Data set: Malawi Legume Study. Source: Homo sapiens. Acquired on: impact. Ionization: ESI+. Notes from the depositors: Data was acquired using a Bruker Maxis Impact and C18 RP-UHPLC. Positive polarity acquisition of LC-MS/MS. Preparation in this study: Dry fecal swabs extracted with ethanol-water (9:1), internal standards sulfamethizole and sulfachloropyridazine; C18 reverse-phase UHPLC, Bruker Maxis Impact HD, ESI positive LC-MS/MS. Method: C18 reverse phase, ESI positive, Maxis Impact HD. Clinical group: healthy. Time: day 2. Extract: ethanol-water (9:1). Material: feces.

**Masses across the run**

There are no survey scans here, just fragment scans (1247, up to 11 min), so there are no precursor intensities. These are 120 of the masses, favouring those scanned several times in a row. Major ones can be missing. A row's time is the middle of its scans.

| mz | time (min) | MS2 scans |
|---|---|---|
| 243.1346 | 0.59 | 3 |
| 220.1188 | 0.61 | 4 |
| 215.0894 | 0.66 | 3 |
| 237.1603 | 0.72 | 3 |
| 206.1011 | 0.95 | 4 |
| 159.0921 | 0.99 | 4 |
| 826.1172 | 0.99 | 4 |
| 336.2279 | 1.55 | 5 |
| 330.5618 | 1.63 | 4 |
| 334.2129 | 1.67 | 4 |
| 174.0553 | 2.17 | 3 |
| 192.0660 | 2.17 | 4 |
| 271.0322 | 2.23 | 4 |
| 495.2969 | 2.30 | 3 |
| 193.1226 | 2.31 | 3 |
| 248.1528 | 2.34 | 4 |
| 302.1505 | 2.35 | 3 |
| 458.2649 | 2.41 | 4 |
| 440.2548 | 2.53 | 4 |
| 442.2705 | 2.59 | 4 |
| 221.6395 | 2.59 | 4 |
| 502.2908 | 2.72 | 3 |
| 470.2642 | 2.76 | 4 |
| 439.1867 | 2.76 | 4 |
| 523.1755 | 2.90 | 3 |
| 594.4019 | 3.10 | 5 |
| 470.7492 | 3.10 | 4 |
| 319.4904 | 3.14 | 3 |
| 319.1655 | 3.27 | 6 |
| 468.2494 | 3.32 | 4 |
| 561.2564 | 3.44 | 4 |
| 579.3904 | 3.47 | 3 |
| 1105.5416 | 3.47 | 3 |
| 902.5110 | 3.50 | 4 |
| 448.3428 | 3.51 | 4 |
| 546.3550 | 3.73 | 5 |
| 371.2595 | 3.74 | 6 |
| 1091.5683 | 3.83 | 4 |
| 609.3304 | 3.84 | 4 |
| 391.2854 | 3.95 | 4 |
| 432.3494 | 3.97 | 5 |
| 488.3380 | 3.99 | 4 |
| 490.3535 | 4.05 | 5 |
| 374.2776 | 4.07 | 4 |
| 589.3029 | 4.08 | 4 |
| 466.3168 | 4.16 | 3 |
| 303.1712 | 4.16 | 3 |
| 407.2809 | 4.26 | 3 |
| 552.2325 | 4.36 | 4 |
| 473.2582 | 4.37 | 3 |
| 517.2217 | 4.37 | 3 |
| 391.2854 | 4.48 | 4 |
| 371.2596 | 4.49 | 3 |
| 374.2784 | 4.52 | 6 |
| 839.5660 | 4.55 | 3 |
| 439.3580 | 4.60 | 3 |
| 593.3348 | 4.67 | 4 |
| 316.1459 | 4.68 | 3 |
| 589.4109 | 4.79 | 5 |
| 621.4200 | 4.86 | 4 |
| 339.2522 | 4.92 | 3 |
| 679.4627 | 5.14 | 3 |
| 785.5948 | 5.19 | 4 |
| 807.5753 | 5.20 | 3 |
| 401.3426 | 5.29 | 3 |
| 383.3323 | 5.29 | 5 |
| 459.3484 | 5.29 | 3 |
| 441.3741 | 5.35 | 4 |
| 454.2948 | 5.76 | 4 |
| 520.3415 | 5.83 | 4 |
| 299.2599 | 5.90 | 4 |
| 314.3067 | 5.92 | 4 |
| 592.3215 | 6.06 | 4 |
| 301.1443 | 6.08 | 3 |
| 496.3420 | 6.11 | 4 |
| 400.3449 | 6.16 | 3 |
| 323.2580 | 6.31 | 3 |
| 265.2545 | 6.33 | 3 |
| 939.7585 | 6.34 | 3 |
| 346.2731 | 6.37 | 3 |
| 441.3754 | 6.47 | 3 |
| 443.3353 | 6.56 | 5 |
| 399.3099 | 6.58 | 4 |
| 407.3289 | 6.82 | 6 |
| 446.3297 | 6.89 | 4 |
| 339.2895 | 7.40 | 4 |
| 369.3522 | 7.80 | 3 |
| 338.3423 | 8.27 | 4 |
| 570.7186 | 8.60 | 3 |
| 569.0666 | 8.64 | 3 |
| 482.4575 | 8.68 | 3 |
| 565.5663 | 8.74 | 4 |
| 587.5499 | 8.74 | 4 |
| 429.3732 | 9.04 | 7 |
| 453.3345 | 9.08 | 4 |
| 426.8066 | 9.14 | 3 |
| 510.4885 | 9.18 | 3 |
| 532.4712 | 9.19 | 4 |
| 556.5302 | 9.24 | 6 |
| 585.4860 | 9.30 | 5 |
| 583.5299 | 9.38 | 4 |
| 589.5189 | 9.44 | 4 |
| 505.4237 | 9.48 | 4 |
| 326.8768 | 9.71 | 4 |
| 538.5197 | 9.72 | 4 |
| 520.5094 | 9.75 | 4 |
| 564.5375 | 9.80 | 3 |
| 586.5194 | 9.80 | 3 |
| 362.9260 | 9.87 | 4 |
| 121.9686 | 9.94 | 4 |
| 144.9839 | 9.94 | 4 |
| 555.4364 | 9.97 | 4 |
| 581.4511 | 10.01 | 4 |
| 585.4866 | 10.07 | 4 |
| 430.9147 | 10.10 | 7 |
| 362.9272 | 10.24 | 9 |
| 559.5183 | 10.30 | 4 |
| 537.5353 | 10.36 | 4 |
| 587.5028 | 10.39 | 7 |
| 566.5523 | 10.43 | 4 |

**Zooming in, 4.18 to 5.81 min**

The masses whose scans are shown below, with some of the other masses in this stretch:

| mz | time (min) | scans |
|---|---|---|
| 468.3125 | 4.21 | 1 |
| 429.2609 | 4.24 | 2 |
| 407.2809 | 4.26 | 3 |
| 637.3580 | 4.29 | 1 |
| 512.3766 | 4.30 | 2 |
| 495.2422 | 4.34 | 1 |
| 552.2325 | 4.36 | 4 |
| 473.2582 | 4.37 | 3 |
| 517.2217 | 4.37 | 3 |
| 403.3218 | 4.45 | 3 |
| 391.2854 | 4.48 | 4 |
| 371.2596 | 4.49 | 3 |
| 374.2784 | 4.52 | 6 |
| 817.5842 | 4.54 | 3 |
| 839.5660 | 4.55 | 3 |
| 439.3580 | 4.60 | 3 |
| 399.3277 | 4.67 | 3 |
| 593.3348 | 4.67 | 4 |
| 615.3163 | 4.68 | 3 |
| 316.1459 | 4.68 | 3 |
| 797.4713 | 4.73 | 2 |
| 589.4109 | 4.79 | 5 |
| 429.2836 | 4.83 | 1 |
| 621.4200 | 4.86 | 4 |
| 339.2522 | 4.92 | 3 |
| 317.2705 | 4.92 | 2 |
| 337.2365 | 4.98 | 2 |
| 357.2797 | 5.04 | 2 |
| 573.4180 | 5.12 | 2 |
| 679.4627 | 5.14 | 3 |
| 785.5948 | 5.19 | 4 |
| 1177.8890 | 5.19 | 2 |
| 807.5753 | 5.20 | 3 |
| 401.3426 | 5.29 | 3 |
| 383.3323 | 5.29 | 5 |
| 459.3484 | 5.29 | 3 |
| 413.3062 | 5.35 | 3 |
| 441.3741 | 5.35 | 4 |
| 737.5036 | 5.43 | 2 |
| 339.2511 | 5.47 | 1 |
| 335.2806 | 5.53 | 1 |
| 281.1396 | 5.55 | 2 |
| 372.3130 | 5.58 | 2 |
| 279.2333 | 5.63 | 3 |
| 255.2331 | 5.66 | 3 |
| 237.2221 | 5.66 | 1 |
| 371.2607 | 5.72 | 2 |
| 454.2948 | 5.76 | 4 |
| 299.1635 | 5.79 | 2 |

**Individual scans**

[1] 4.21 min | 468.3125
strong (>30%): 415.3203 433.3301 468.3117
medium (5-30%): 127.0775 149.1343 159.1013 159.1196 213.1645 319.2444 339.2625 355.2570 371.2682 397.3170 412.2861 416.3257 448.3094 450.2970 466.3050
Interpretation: Unassigned.

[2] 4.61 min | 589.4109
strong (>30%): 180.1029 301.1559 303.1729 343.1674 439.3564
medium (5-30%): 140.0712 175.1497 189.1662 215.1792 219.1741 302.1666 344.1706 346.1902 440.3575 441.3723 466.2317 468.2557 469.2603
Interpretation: Tentative composition C35H57O7+. A better scan would help confirm this. Much of the strong signal is not assigned to this ion.

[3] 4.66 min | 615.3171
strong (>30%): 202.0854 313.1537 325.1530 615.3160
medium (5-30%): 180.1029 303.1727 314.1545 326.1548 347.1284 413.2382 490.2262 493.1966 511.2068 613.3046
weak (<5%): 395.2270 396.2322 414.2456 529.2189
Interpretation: [M+Na]+ of C33H44N4O6; best candidate, uncertain: Urobilinogen, CCC1=C(C)C(Cc2[nH]c(Cc3[nH]c(CC4NC(=O)C(C)=C4CC)c(C)c3CCC(=O)O)c(CCC(=O)O)c2C)NC1=O. Likely class: Tetrapyrroles and derivatives.
Peaks:
- 180.1029 C10H14NO2+
- 414.2456 C28H32NO2+
- 490.2262 C29H32NO6+
- 615.3160 C33H44N4NaO6+ precursor
Possible structures for C33H44N4O6 [M+Na]+ (probability):
- Urobilinogen, CCC1=C(C)C(Cc2[nH]c(Cc3[nH]c(CC4NC(=O)C(C)=C4CC)c(C)c3CCC(=O)O)c(CCC(=O)O)c2C)NC1=O: 0.64
- CCC1=C(C)C(Cc2[nH]c(Cc3[nH]c(CC4NC(=O)C(CC)=C4C)c(C)c3CCC(=O)O)c(CCC(=O)O)c2C)NC1=O: 0.09
- not listed: 0.27

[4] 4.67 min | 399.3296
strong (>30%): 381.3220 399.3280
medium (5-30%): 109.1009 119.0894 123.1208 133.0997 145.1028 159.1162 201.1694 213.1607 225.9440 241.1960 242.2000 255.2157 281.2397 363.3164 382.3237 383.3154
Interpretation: Composition C27H43O2+; not identified further. A better scan would help confirm this.

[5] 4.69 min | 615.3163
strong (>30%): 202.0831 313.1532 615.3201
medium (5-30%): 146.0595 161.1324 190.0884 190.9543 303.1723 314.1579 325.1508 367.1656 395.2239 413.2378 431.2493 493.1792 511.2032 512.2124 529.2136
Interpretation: [M+Na]+ of C33H44N4O6; best candidate, uncertain: Urobilinogen, CCC1=C(C)C(Cc2[nH]c(Cc3[nH]c(CC4NC(=O)C(C)=C4CC)c(C)c3CCC(=O)O)c(CCC(=O)O)c2C)NC1=O. Likely class: Tetrapyrroles and derivatives.
Peaks:
- 161.1324 C12H17+
- 615.3201 C33H44N4NaO6+ precursor
Possible structures for C33H44N4O6 [M+Na]+ (probability):
- Urobilinogen, CCC1=C(C)C(Cc2[nH]c(Cc3[nH]c(CC4NC(=O)C(C)=C4CC)c(C)c3CCC(=O)O)c(CCC(=O)O)c2C)NC1=O: 0.61
- CCC1=C(C)C(Cc2[nH]c(Cc3[nH]c(CC4NC(=O)C(CC)=C4C)c(C)c3CCC(=O)O)c(CCC(=O)O)c2C)NC1=O: 0.07
- not listed: 0.32

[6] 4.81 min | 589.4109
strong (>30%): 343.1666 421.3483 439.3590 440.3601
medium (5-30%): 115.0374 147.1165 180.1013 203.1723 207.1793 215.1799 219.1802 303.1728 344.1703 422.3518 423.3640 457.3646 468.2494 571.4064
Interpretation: Composition C35H57O7+; not identified further. A better scan would help confirm this.

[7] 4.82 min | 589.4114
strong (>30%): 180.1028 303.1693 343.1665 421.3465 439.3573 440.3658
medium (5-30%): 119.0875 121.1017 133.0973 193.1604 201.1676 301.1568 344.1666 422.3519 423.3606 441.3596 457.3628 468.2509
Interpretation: Composition C35H57O7+; not identified further.
Peaks:
- 121.1017 C9H13+
- 193.1604 C13H21O+
- 421.3465 C30H45O+
- 423.3606 C30H47O+
- 439.3573 C30H47O2+
- 440.3658 C30H48O2+•

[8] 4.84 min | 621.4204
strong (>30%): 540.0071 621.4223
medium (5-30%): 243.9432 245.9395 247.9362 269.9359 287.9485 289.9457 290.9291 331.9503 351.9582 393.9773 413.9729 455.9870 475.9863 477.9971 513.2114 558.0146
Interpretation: Composition C30H62NaO11+; not identified further. Another ion of the same compound would help confirm this. Much of the strong signal is not assigned to this ion.

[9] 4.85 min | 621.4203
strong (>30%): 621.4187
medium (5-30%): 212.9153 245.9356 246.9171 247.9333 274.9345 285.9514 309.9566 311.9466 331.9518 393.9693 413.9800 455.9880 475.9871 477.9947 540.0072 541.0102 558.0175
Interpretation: Composition C30H62NaO11+; not identified further. Another ion of the same compound would help confirm this.

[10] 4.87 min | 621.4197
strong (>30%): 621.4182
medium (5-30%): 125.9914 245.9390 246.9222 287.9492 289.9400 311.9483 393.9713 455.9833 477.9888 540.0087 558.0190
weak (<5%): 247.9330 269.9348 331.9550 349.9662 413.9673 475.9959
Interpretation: Composition C30H62NaO11+; not identified further. Another ion of the same compound would help confirm this.

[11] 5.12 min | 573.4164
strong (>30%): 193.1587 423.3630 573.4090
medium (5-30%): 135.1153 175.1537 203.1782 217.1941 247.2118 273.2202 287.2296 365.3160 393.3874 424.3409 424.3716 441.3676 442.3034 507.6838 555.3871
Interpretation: Tentative composition C35H57O6+.

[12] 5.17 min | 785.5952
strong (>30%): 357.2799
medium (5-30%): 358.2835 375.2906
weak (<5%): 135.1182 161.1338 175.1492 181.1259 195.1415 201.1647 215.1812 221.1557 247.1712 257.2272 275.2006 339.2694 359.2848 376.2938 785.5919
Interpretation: Composition C48H81O8+; not identified further. Likely class: Steroids and steroid derivatives.
Peaks:
- 161.1338 C12H17+
- 357.2799 C24H37O2+
- 375.2906 C24H39O3+
- 785.5919 C48H81O8+ precursor

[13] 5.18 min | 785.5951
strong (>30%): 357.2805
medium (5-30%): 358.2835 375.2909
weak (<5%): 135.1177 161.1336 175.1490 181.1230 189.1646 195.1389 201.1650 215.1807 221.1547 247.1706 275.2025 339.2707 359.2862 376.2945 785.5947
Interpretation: Composition C48H81O8+; not identified further. Likely class: Steroids and steroid derivatives.
Peaks:
- 357.2805 C24H37O2+
- 375.2909 C24H39O3+
- 785.5947 C48H81O8+ precursor

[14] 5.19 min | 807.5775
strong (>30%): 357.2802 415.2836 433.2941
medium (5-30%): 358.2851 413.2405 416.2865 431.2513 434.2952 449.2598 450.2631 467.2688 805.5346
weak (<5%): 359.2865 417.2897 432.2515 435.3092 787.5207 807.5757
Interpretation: Composition C48H80NaO8+; not identified further. Likely class: Steroids and steroid derivatives.
Peaks:
- 467.2688 C25H39O8+
- 807.5757 C48H80NaO8+ precursor

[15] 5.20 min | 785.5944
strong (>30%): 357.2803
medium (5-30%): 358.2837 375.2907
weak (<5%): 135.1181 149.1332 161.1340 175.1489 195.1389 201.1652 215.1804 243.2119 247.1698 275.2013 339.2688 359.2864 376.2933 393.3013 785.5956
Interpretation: Composition C48H81O8+; not identified further. Likely class: Steroids and steroid derivatives.
Peaks:
- 357.2803 C24H37O2+
- 375.2907 C24H39O3+
- 785.5956 C48H81O8+ precursor

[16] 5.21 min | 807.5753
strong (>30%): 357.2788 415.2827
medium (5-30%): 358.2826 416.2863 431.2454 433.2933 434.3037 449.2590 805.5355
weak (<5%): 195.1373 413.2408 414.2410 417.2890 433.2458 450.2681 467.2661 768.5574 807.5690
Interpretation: Composition C48H80NaO8+; not identified further. Likely class: Steroids and steroid derivatives.
Peaks:
- 431.2454 C25H35O6+
- 807.5690 C48H80NaO8+ precursor

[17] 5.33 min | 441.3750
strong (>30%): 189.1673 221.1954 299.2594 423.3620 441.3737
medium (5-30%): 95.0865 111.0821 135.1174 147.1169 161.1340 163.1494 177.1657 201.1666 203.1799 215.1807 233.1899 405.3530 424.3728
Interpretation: Composition C30H49O2+; not identified further.
Peaks:
- 95.0865 C7H11+
- 135.1174 C10H15+
- 147.1169 C11H15+
- 161.1340 C12H17+
- 163.1494 C12H19+
- 203.1799 C15H23+
- 215.1807 C16H23+
- 233.1899 C16H25O+
- 405.3530 C30H45+ loss of 2 H2O
- 423.3620 C30H47O+ loss of H2O
- 424.3728 C30H48O+•
- 441.3737 C30H49O2+ precursor

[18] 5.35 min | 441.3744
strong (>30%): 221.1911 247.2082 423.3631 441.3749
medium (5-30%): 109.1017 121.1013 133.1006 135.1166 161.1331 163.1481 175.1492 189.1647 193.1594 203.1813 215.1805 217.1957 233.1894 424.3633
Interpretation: Formula C30H48O2, ion [M+H]+. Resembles Soyaspongenol C (CC1(C)C=CC2(C)CCC3(C)C(=CCC4C5(C)CCC(O)C(C)(CO)C5CCC43C)C2C1) but not peak for peak; possibly an isomer. Compound class: Lipids and lipid-like molecules > Prenol lipids.
Peaks:
- 109.1017 C8H13+
- 121.1013 C9H13+
- 133.1006 C10H13+
- 135.1166 C10H15+
- 161.1331 C12H17+
- 163.1481 C12H19+
- 175.1492 C13H19+
- 189.1647 C14H21+
- 203.1813 C15H23+
- 215.1805 C16H23+
- 217.1957 C16H25+
- 221.1911 C15H25O+
- 233.1894 C16H25O+
- 247.2082 C17H27O+
- 423.3631 C30H47O+ loss of H2O
- 441.3749 C30H49O2+ precursor

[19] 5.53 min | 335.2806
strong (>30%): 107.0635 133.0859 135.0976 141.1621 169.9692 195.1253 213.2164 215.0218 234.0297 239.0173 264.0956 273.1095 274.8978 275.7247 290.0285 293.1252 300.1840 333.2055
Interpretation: Tentative composition C18H39O5+. The call may need more than this one scan. Much of the strong signal is not assigned to this ion.

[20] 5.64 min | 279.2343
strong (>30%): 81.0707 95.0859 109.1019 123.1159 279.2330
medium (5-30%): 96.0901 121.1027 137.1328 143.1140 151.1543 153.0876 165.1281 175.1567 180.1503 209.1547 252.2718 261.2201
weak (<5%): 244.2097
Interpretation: Composition C18H31O2+; not identified further.
Peaks:
- 81.0707 C6H9+
- 95.0859 C7H11+
- 109.1019 C8H13+
- 121.1027 C9H13+
- 137.1328 C10H17+
- 165.1281 C11H17O+
- 209.1547 C13H21O2+ loss of C5H10
- 279.2330 C18H31O2+ precursor

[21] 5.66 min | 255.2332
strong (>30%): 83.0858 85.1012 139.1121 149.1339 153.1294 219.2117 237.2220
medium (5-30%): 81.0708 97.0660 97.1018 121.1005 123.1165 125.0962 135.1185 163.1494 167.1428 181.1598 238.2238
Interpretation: Composition C16H31O2+; not identified further.
Peaks:
- 81.0708 C6H9+
- 83.0858 C6H11+
- 85.1012 C6H13+
- 97.0660 C6H9O+
- 97.1018 C7H13+
- 121.1005 C9H13+
- 123.1165 C9H15+
- 125.0962 C8H13O+
- 139.1121 C9H15O+
- 167.1428 C11H19O+ loss of C5H12O
- 181.1598 C12H21O+ loss of C4H10O
- 219.2117 C16H27+ loss of 2 H2O
- 237.2220 C16H29O+ loss of H2O

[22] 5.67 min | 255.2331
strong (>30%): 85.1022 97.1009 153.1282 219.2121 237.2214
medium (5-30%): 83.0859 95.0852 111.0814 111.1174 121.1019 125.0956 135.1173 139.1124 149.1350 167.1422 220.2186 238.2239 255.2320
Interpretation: Composition C16H31O2+; not identified further.
Peaks:
- 83.0859 C6H11+
- 85.1022 C6H13+
- 95.0852 C7H11+
- 97.1009 C7H13+
- 111.0814 C7H11O+
- 111.1174 C8H15+
- 121.1019 C9H13+
- 125.0956 C8H13O+
- 135.1173 C10H15+
- 139.1124 C9H15O+
- 153.1282 C10H17O+
- 219.2121 C16H27+ loss of 2 H2O
- 237.2214 C16H29O+ loss of H2O
- 255.2320 C16H31O2+ precursor

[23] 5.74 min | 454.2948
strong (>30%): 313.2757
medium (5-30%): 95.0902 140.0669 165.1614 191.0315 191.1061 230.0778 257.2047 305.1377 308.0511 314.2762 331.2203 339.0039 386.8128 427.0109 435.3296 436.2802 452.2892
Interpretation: Level 3: LPE 16:0 | C21H44NO7P | [M+H]+.
Peaks:
- 191.0315 C3H12O7P+
- 191.1061 C12H15O2+
- 230.0778 C6H17NO6P+
- 313.2757 C19H37O3+

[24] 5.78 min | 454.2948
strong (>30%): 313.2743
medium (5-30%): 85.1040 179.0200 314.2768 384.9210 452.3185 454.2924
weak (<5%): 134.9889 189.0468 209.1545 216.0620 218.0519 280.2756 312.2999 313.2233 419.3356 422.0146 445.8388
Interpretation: Lipid: LPE 16:0 (C21H44NO7P, [M+H]+).
Peaks:
- 313.2743 C19H37O3+
- 454.2924 C21H45NO7P+ precursor

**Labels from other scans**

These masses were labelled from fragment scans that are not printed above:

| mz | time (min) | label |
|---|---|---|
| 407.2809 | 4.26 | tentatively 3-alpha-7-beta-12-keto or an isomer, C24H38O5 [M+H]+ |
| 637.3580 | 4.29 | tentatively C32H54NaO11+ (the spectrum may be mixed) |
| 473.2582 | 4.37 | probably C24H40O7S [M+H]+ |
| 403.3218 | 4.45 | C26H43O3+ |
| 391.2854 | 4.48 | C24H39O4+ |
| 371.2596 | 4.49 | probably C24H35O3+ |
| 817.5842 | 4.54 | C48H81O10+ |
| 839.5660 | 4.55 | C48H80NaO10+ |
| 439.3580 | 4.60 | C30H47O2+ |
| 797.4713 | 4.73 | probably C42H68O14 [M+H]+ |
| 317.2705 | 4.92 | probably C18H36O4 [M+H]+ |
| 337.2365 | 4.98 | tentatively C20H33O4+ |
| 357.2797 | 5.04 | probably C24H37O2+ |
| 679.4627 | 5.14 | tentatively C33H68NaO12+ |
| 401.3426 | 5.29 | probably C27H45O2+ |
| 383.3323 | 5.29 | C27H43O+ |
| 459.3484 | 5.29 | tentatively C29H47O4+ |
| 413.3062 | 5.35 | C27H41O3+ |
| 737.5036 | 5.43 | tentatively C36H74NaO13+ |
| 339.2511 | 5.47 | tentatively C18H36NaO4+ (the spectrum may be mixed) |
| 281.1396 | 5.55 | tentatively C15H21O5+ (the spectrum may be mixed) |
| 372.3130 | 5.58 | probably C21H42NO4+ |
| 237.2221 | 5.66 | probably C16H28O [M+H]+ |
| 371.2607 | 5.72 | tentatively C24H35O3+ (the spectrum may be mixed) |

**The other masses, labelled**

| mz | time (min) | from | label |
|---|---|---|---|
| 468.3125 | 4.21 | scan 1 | not assigned |
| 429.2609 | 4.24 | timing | probably [M+Na]+ of the molecule that gives 407.2809 (tentatively 3-alpha-7-beta-12-keto or an isomer) |
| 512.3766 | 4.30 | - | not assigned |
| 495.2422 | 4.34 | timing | probably [M+Na]+ of the molecule that gives 473.2582 (C24H40O7S) |
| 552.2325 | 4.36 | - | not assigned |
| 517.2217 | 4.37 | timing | probably [M+2Na-H]+ of the molecule that gives 473.2582 (C24H40O7S) |
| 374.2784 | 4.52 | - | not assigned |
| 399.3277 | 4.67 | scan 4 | probably C27H43O2+ |
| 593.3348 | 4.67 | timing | probably [M+H]+ of the molecule that gives 615.3163 (tentatively Urobilinogen) |
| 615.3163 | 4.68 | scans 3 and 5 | tentatively Urobilinogen, C33H44N4O6 [M+Na]+ |
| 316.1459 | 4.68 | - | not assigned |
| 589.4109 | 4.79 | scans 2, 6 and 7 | tentatively C35H57O7+ (the spectrum may be mixed) |
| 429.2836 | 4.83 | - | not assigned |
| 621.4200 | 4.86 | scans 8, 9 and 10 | probably C30H62NaO11+ (the spectrum may be mixed) |
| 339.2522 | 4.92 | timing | probably [M+Na]+ of the molecule that gives 317.2705 (C18H36O4) |
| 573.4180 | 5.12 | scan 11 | tentatively C35H57O6+ |
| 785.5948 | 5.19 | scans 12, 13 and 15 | C48H81O8+ |
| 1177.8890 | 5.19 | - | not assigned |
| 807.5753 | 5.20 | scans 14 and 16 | C48H80NaO8+ |
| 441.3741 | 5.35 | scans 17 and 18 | tentatively Soyaspongenol C or an isomer, C30H48O2 [M+H]+ |
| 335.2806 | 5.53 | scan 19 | tentatively C18H39O5+ (the spectrum may be mixed) |
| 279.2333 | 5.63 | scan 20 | C18H31O2+ |
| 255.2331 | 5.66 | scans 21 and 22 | C16H31O2+ |
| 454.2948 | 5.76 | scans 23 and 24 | LPE 16:0, C21H44NO7P [M+H]+ |
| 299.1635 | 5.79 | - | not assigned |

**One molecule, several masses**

- At 4.26 min, 2 masses probably come from one molecule, tentatively 3-alpha-7-beta-12-keto or an isomer (C24H38O5): 407.2809 [M+H]+ and 429.2609 [M+Na]+.
- At 4.37 min, 3 masses probably come from one molecule, C24H40O7S: 473.2582 [M+H]+, 495.2422 [M+Na]+ and 517.2217 [M+2Na-H]+.
- At 4.68 min, 2 masses probably come from one molecule, tentatively Urobilinogen (C33H44N4O6): 615.3163 [M+Na]+ and 593.3348 [M+H]+.
- At 4.92 min, 2 masses probably come from one molecule, C18H36O4: 317.2705 [M+H]+ and 339.2522 [M+Na]+.